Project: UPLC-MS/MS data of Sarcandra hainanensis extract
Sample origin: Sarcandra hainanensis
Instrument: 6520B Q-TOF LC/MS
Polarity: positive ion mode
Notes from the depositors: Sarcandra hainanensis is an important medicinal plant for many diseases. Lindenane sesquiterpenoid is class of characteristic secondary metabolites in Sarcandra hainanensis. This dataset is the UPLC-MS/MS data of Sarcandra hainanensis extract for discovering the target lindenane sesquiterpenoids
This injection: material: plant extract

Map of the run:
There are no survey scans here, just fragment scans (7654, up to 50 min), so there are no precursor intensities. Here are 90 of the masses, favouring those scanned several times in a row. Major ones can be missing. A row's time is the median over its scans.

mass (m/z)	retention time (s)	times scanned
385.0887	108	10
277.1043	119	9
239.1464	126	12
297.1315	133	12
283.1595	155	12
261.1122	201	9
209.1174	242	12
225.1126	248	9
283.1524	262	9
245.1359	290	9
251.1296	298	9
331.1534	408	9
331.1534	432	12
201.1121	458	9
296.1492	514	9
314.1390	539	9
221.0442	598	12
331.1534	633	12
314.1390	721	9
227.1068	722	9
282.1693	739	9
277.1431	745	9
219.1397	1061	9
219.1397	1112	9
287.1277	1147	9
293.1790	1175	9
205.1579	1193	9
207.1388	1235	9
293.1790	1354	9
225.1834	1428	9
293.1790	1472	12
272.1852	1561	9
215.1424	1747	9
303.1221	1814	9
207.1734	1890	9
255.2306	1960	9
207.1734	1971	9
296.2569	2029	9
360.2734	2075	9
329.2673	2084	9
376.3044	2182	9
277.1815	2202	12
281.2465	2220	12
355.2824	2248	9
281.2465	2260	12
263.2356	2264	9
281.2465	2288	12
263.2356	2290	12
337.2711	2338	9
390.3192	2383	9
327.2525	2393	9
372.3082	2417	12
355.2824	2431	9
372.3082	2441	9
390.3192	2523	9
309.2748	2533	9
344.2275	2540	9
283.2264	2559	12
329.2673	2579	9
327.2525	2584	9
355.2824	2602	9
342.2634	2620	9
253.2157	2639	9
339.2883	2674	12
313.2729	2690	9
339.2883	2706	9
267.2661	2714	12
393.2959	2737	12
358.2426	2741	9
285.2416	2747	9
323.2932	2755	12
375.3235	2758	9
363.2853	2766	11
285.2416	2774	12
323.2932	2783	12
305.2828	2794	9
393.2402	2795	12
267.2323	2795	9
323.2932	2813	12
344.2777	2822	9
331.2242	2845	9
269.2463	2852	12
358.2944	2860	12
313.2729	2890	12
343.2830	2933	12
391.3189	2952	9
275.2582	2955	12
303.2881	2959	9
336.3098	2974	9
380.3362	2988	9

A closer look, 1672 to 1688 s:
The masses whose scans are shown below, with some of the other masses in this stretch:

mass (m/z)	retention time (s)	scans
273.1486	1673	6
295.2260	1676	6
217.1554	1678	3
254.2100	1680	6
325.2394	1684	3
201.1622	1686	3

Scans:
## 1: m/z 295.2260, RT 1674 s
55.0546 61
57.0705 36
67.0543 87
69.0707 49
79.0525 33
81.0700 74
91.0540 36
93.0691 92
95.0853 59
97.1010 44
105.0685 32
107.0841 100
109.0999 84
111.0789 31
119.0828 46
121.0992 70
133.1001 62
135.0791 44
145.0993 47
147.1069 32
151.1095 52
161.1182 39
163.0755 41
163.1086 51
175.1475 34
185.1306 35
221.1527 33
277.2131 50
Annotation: Ion formula probably C18H31O3+.
Annotated peaks: m/z 55.0546 C4H7+; m/z 57.0705 C4H9+; m/z 67.0543 C5H7+; m/z 69.0707 C5H9+; m/z 79.0525 C6H7+; m/z 81.0700 C6H9+; m/z 91.0540 C7H7+; m/z 93.0691 C7H9+; m/z 95.0853 C7H11+; m/z 97.1010 C7H13+; m/z 105.0685 C8H9+; m/z 107.0841 C8H11+; m/z 109.0999 C8H13+; m/z 111.0789 C7H11O+; m/z 135.0791 C9H11O+; m/z 151.1095 C10H15O+; m/z 175.1475 C13H19+; m/z 221.1527 C14H21O2+ (C4H10O lost); m/z 277.2131 C18H29O2+ (H2O lost)

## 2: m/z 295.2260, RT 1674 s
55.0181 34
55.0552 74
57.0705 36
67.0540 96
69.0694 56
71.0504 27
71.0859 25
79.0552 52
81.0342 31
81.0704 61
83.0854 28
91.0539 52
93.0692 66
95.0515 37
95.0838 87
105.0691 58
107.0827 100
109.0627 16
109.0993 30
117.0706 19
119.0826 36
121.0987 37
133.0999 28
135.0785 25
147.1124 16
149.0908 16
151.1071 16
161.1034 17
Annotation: Ion formula C18H31O3+; adduct and structure open.
Annotated peaks: m/z 55.0181 C3H3O+; m/z 55.0552 C4H7+; m/z 57.0705 C4H9+; m/z 67.0540 C5H7+; m/z 69.0694 C5H9+; m/z 71.0859 C5H11+; m/z 79.0552 C6H7+; m/z 81.0342 C5H5O+; m/z 81.0704 C6H9+; m/z 83.0854 C6H11+; m/z 91.0539 C7H7+; m/z 93.0692 C7H9+; m/z 95.0838 C7H11+; m/z 105.0691 C8H9+; m/z 109.0627 C7H9O+; m/z 109.0993 C8H13+; m/z 117.0706 C9H9+; m/z 135.0785 C9H11O+

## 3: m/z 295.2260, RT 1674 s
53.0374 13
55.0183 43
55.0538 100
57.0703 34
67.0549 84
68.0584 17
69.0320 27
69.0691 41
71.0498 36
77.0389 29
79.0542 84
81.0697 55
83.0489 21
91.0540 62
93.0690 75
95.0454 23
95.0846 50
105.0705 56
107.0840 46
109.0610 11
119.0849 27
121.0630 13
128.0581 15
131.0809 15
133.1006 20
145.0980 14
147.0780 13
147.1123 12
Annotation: Likely formula C18H30O3 ([M+H]+, ion C18H31O3+).
Annotated peaks: m/z 53.0374 C4H5+; m/z 55.0183 C3H3O+; m/z 55.0538 C4H7+; m/z 57.0703 C4H9+; m/z 67.0549 C5H7+; m/z 69.0320 C4H5O+; m/z 69.0691 C5H9+; m/z 71.0498 C4H7O+; m/z 77.0389 C6H5+; m/z 79.0542 C6H7+; m/z 81.0697 C6H9+; m/z 83.0489 C5H7O+; m/z 91.0540 C7H7+; m/z 93.0690 C7H9+; m/z 95.0846 C7H11+; m/z 105.0705 C8H9+; m/z 107.0840 C8H11+; m/z 119.0849 C9H11+; m/z 121.0630 C8H9O+

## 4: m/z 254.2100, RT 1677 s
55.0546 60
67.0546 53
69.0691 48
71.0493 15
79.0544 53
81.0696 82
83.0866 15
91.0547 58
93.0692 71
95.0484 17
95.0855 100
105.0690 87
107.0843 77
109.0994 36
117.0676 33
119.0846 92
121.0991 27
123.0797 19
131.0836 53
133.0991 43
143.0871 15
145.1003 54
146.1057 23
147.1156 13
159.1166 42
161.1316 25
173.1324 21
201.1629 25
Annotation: Likely formula C15H24O2 ([M+NH4]+, ion C15H28NO2+).
Annotated peaks: m/z 55.0546 C4H7+; m/z 67.0546 C5H7+; m/z 69.0691 C5H9+; m/z 71.0493 C4H7O+; m/z 79.0544 C6H7+; m/z 81.0696 C6H9+; m/z 83.0866 C6H11+; m/z 91.0547 C7H7+; m/z 93.0692 C7H9+; m/z 95.0484 C6H7O+; m/z 95.0855 C7H11+; m/z 105.0690 C8H9+; m/z 107.0843 C8H11+; m/z 109.0994 C8H13+; m/z 119.0846 C9H11+; m/z 123.0797 C8H11O+; m/z 159.1166 C12H15+; m/z 161.1316 C12H17+; m/z 173.1324 C13H17+; m/z 201.1629 C15H21+ (2 H2O + NH3 lost)

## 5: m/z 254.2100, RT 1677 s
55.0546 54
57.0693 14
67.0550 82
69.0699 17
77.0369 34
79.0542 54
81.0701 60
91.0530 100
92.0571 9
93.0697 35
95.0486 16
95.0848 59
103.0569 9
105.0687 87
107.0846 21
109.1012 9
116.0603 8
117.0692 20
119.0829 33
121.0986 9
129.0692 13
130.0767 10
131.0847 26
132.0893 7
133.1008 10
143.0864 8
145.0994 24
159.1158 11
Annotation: Ion formula C15H28NO2+; adduct and structure open.
Annotated peaks: m/z 55.0546 C4H7+; m/z 57.0693 C4H9+; m/z 67.0550 C5H7+; m/z 69.0699 C5H9+; m/z 77.0369 C6H5+; m/z 79.0542 C6H7+; m/z 81.0701 C6H9+; m/z 91.0530 C7H7+; m/z 93.0697 C7H9+; m/z 95.0486 C6H7O+; m/z 95.0848 C7H11+; m/z 105.0687 C8H9+; m/z 107.0846 C8H11+; m/z 109.1012 C8H13+; m/z 117.0692 C9H9+; m/z 159.1158 C12H15+

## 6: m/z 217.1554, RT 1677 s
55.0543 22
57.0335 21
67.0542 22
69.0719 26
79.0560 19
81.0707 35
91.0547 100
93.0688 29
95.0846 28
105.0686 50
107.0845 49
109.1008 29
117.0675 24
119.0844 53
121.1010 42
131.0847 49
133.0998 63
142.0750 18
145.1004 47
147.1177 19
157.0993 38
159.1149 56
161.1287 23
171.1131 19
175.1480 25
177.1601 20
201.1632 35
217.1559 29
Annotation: Ion formula C15H21O+; adduct and structure open. A better scan would help confirm this.
Annotated peaks: m/z 55.0543 C4H7+; m/z 57.0335 C3H5O+; m/z 67.0542 C5H7+; m/z 81.0707 C6H9+; m/z 91.0547 C7H7+; m/z 93.0688 C7H9+; m/z 95.0846 C7H11+; m/z 105.0686 C8H9+; m/z 107.0845 C8H11+; m/z 109.1008 C8H13+; m/z 119.0844 C9H11+ (C6H10O lost); m/z 157.0993 C12H13+ (C3H8O lost); m/z 159.1149 C12H15+ (C3H6O lost); m/z 175.1480 C13H19+ (C2H2O lost); m/z 217.1559 precursor

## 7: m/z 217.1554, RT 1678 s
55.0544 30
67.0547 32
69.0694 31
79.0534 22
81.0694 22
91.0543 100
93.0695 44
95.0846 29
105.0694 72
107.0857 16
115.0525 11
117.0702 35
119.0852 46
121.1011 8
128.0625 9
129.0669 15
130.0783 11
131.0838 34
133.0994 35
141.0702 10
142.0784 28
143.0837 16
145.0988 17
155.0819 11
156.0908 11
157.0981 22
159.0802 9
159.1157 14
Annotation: Ion formula C15H21O+; adduct and structure open.
Annotated peaks: m/z 55.0544 C4H7+; m/z 67.0547 C5H7+; m/z 69.0694 C5H9+; m/z 79.0534 C6H7+; m/z 81.0694 C6H9+; m/z 91.0543 C7H7+; m/z 93.0695 C7H9+; m/z 95.0846 C7H11+; m/z 105.0694 C8H9+; m/z 107.0857 C8H11+; m/z 115.0525 C9H7+; m/z 117.0702 C9H9+; m/z 119.0852 C9H11+ (C6H10O lost); m/z 143.0837 C11H11+ (C4H10O lost); m/z 159.0802 C11H11O+ (C4H10 lost); m/z 159.1157 C12H15+ (C3H6O lost)

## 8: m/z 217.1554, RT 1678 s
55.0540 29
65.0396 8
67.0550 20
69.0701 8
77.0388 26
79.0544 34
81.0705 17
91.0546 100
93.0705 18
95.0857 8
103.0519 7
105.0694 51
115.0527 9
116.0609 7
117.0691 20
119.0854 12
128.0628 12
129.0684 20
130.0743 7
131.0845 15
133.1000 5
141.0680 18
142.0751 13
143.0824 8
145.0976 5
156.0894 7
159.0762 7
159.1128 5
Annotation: Ion formula C15H21O+; adduct and structure open.
Annotated peaks: m/z 55.0540 C4H7+; m/z 65.0396 C5H5+; m/z 67.0550 C5H7+; m/z 69.0701 C5H9+; m/z 77.0388 C6H5+; m/z 79.0544 C6H7+; m/z 81.0705 C6H9+; m/z 91.0546 C7H7+; m/z 93.0705 C7H9+; m/z 95.0857 C7H11+; m/z 105.0694 C8H9+; m/z 115.0527 C9H7+; m/z 117.0691 C9H9+; m/z 119.0854 C9H11+ (C6H10O lost)

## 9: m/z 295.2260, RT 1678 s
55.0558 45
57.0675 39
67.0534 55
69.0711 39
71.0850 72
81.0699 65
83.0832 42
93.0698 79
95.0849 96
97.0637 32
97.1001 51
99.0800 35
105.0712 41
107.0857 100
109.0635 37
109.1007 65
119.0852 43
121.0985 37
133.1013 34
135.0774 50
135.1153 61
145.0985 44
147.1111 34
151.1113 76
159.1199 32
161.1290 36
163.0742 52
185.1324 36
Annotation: Likely formula C18H30O3 ([M+H]+, ion C18H31O3+). Likely class: Fatty Acyls.
Annotated peaks: m/z 67.0534 C5H7+; m/z 69.0711 C5H9+; m/z 71.0850 C5H11+; m/z 81.0699 C6H9+; m/z 93.0698 C7H9+; m/z 95.0849 C7H11+; m/z 97.0637 C6H9O+; m/z 97.1001 C7H13+; m/z 99.0800 C6H11O+; m/z 107.0857 C8H11+; m/z 109.0635 C7H9O+; m/z 109.1007 C8H13+; m/z 119.0852 C9H11+; m/z 135.1153 C10H15+; m/z 151.1113 C10H15O+

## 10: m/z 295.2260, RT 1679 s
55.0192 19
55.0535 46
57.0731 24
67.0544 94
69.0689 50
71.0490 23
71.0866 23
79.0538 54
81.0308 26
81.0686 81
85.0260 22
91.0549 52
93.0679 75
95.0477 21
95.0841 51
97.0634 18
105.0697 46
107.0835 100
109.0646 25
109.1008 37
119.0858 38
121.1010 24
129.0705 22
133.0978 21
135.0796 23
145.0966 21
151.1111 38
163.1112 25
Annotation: Ion formula probably C18H31O3+.
Annotated peaks: m/z 55.0535 C4H7+; m/z 67.0544 C5H7+; m/z 69.0689 C5H9+; m/z 71.0490 C4H7O+; m/z 71.0866 C5H11+; m/z 79.0538 C6H7+; m/z 81.0686 C6H9+; m/z 91.0549 C7H7+; m/z 93.0679 C7H9+; m/z 95.0477 C6H7O+; m/z 95.0841 C7H11+; m/z 97.0634 C6H9O+; m/z 105.0697 C8H9+; m/z 107.0835 C8H11+; m/z 109.0646 C7H9O+; m/z 109.1008 C8H13+; m/z 119.0858 C9H11+; m/z 135.0796 C9H11O+; m/z 151.1111 C10H15O+; m/z 163.1112 C11H15O+

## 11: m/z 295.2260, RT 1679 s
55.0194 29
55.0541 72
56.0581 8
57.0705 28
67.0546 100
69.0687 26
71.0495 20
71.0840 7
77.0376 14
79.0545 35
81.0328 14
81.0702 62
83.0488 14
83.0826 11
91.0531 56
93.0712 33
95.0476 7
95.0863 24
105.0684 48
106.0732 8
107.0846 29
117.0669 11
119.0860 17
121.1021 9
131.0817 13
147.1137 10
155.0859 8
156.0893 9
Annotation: Likely formula C18H30O3 ([M+H]+, ion C18H31O3+).
Annotated peaks: m/z 55.0541 C4H7+; m/z 57.0705 C4H9+; m/z 67.0546 C5H7+; m/z 69.0687 C5H9+; m/z 71.0495 C4H7O+; m/z 71.0840 C5H11+; m/z 77.0376 C6H5+; m/z 79.0545 C6H7+; m/z 81.0328 C5H5O+; m/z 81.0702 C6H9+; m/z 83.0488 C5H7O+; m/z 91.0531 C7H7+; m/z 95.0476 C6H7O+; m/z 95.0863 C7H11+; m/z 105.0684 C8H9+; m/z 107.0846 C8H11+; m/z 119.0860 C9H11+; m/z 155.0859 C12H11+

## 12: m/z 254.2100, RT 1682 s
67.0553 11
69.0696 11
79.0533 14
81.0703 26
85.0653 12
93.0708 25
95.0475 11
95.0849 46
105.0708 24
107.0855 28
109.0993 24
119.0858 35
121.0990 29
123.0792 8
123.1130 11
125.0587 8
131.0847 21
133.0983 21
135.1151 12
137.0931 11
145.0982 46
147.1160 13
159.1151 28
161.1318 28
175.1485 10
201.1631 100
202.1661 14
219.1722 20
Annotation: Likely formula C15H24O2 ([M+NH4]+, ion C15H28NO2+).
Annotated peaks: m/z 67.0553 C5H7+; m/z 69.0696 C5H9+; m/z 79.0533 C6H7+; m/z 81.0703 C6H9+; m/z 85.0653 C5H9O+; m/z 93.0708 C7H9+; m/z 95.0475 C6H7O+; m/z 95.0849 C7H11+; m/z 105.0708 C8H9+; m/z 107.0855 C8H11+; m/z 109.0993 C8H13+; m/z 119.0858 C9H11+; m/z 123.0792 C8H11O+; m/z 125.0587 C7H9O2+; m/z 135.1151 C10H15+; m/z 159.1151 C12H15+; m/z 161.1318 C12H17+; m/z 175.1485 C13H19+; m/z 201.1631 C15H21+ (2 H2O + NH3 lost); m/z 219.1722 C15H23O+ (H2O + NH3 lost)

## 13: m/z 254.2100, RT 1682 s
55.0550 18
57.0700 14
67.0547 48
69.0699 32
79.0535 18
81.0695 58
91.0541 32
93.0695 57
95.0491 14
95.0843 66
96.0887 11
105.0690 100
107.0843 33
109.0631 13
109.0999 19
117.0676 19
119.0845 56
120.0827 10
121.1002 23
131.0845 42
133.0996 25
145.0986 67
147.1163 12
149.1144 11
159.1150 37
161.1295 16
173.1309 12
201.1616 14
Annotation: Likely formula C15H24O2 ([M+NH4]+, ion C15H28NO2+).
Annotated peaks: m/z 55.0550 C4H7+; m/z 57.0700 C4H9+; m/z 67.0547 C5H7+; m/z 69.0699 C5H9+; m/z 79.0535 C6H7+; m/z 81.0695 C6H9+; m/z 91.0541 C7H7+; m/z 93.0695 C7H9+; m/z 95.0491 C6H7O+; m/z 95.0843 C7H11+; m/z 105.0690 C8H9+; m/z 107.0843 C8H11+; m/z 109.0631 C7H9O+; m/z 109.0999 C8H13+; m/z 119.0845 C9H11+; m/z 159.1150 C12H15+; m/z 173.1309 C13H17+; m/z 201.1616 C15H21+ (2 H2O + NH3 lost)

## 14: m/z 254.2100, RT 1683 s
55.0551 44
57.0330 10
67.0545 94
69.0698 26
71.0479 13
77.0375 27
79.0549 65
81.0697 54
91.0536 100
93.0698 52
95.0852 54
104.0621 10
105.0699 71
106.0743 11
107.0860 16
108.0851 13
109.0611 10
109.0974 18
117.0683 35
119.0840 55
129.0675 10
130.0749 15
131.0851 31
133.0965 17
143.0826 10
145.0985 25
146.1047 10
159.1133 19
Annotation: Level 3: related to the [M+H]+ ion of rosiptor, C=C1CCC2C(CN)C(C3(C)CCC(O)CC3CO)CCC12C, with -C5H8 (-68.0626 Da). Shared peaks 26, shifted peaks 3. That gives C15H27NO2 ([M+H]+). Probably a prenyl unit removed; the site is not known. Treat the relationship as a lead only.
Annotated peaks: m/z 55.0551 C4H7+; m/z 57.0330 C3H5O+; m/z 67.0545 C5H7+; m/z 69.0698 C5H9+; m/z 77.0375 C6H5+; m/z 79.0549 C6H7+; m/z 81.0697 C6H9+; m/z 91.0536 C7H7+; m/z 93.0698 C7H9+; m/z 95.0852 C7H11+; m/z 105.0699 C8H9+; m/z 107.0860 C8H11+; m/z 117.0683 C9H9+; m/z 119.0840 C9H11+

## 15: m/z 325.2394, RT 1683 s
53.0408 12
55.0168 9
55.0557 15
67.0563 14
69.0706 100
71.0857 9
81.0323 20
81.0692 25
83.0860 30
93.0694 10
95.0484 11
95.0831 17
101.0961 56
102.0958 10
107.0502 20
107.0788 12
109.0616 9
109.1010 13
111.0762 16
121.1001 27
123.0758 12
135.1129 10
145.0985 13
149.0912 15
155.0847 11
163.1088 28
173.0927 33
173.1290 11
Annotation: Low-mass fragments fit 109.1010 C8H13+, 93.0694 C7H9+, 83.0860 C6H11+, 71.0857 C5H11+, 69.0706 C5H9+, 55.0168 C3H3O+.

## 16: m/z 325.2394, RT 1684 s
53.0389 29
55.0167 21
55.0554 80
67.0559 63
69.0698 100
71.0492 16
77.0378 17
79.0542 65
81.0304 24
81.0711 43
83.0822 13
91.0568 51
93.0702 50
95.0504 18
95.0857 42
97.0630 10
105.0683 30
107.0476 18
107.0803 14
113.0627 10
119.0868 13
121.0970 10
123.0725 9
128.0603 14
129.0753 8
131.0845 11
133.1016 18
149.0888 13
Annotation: Low-mass fragments fit 95.0857 C7H11+, 93.0702 C7H9+, 79.0542 C6H7+, 69.0698 C5H9+, 55.0554 C4H7+, 55.0167 C3H3O+, 53.0389 C4H5+.

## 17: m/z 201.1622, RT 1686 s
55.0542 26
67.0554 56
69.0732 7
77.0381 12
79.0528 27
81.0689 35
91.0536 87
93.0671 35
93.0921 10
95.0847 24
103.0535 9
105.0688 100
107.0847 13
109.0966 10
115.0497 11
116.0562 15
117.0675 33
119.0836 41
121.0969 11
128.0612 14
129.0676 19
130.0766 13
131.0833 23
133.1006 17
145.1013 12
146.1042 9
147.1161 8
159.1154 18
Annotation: Ion formula C15H21+; adduct and structure open.
Annotated peaks: m/z 55.0542 C4H7+; m/z 67.0554 C5H7+; m/z 77.0381 C6H5+; m/z 79.0528 C6H7+; m/z 81.0689 C6H9+; m/z 91.0536 C7H7+; m/z 95.0847 C7H11+; m/z 103.0535 C8H7+ (C7H14 lost); m/z 105.0688 C8H9+ (C7H12 lost); m/z 107.0847 C8H11+ (C7H10 lost); m/z 119.0836 C9H11+ (C6H10 lost); m/z 147.1161 C11H15+ (C4H6 lost); m/z 159.1154 C12H15+ (C3H6 lost)

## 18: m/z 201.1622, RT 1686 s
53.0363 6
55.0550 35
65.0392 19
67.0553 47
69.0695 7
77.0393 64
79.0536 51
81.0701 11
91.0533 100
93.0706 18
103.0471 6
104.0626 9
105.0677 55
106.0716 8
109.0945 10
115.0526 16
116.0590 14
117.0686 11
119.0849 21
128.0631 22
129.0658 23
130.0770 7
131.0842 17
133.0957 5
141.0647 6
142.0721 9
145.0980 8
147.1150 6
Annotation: Ion formula C15H21+; adduct and structure open.
Annotated peaks: m/z 55.0550 C4H7+; m/z 65.0392 C5H5+; m/z 67.0553 C5H7+; m/z 69.0695 C5H9+; m/z 77.0393 C6H5+; m/z 79.0536 C6H7+; m/z 81.0701 C6H9+; m/z 91.0533 C7H7+; m/z 93.0706 C7H9+; m/z 115.0526 C9H7+ (C6H14 lost); m/z 117.0686 C9H9+ (C6H12 lost); m/z 119.0849 C9H11+ (C6H10 lost); m/z 147.1150 C11H15+ (C4H6 lost)

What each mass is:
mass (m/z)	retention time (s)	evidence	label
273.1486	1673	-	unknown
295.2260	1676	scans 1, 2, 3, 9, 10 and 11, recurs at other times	probably C18H30O3 [M+H]+ (perhaps background, or a peak's tail)
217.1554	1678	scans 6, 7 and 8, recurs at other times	probably C15H21O+ (perhaps background, or a peak's tail)
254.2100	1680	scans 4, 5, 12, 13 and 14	probably C15H24O2 [M+NH4]+
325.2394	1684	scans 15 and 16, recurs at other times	unknown (perhaps background, or a peak's tail)
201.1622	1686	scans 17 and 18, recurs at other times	C15H21+ (perhaps background, or a peak's tail)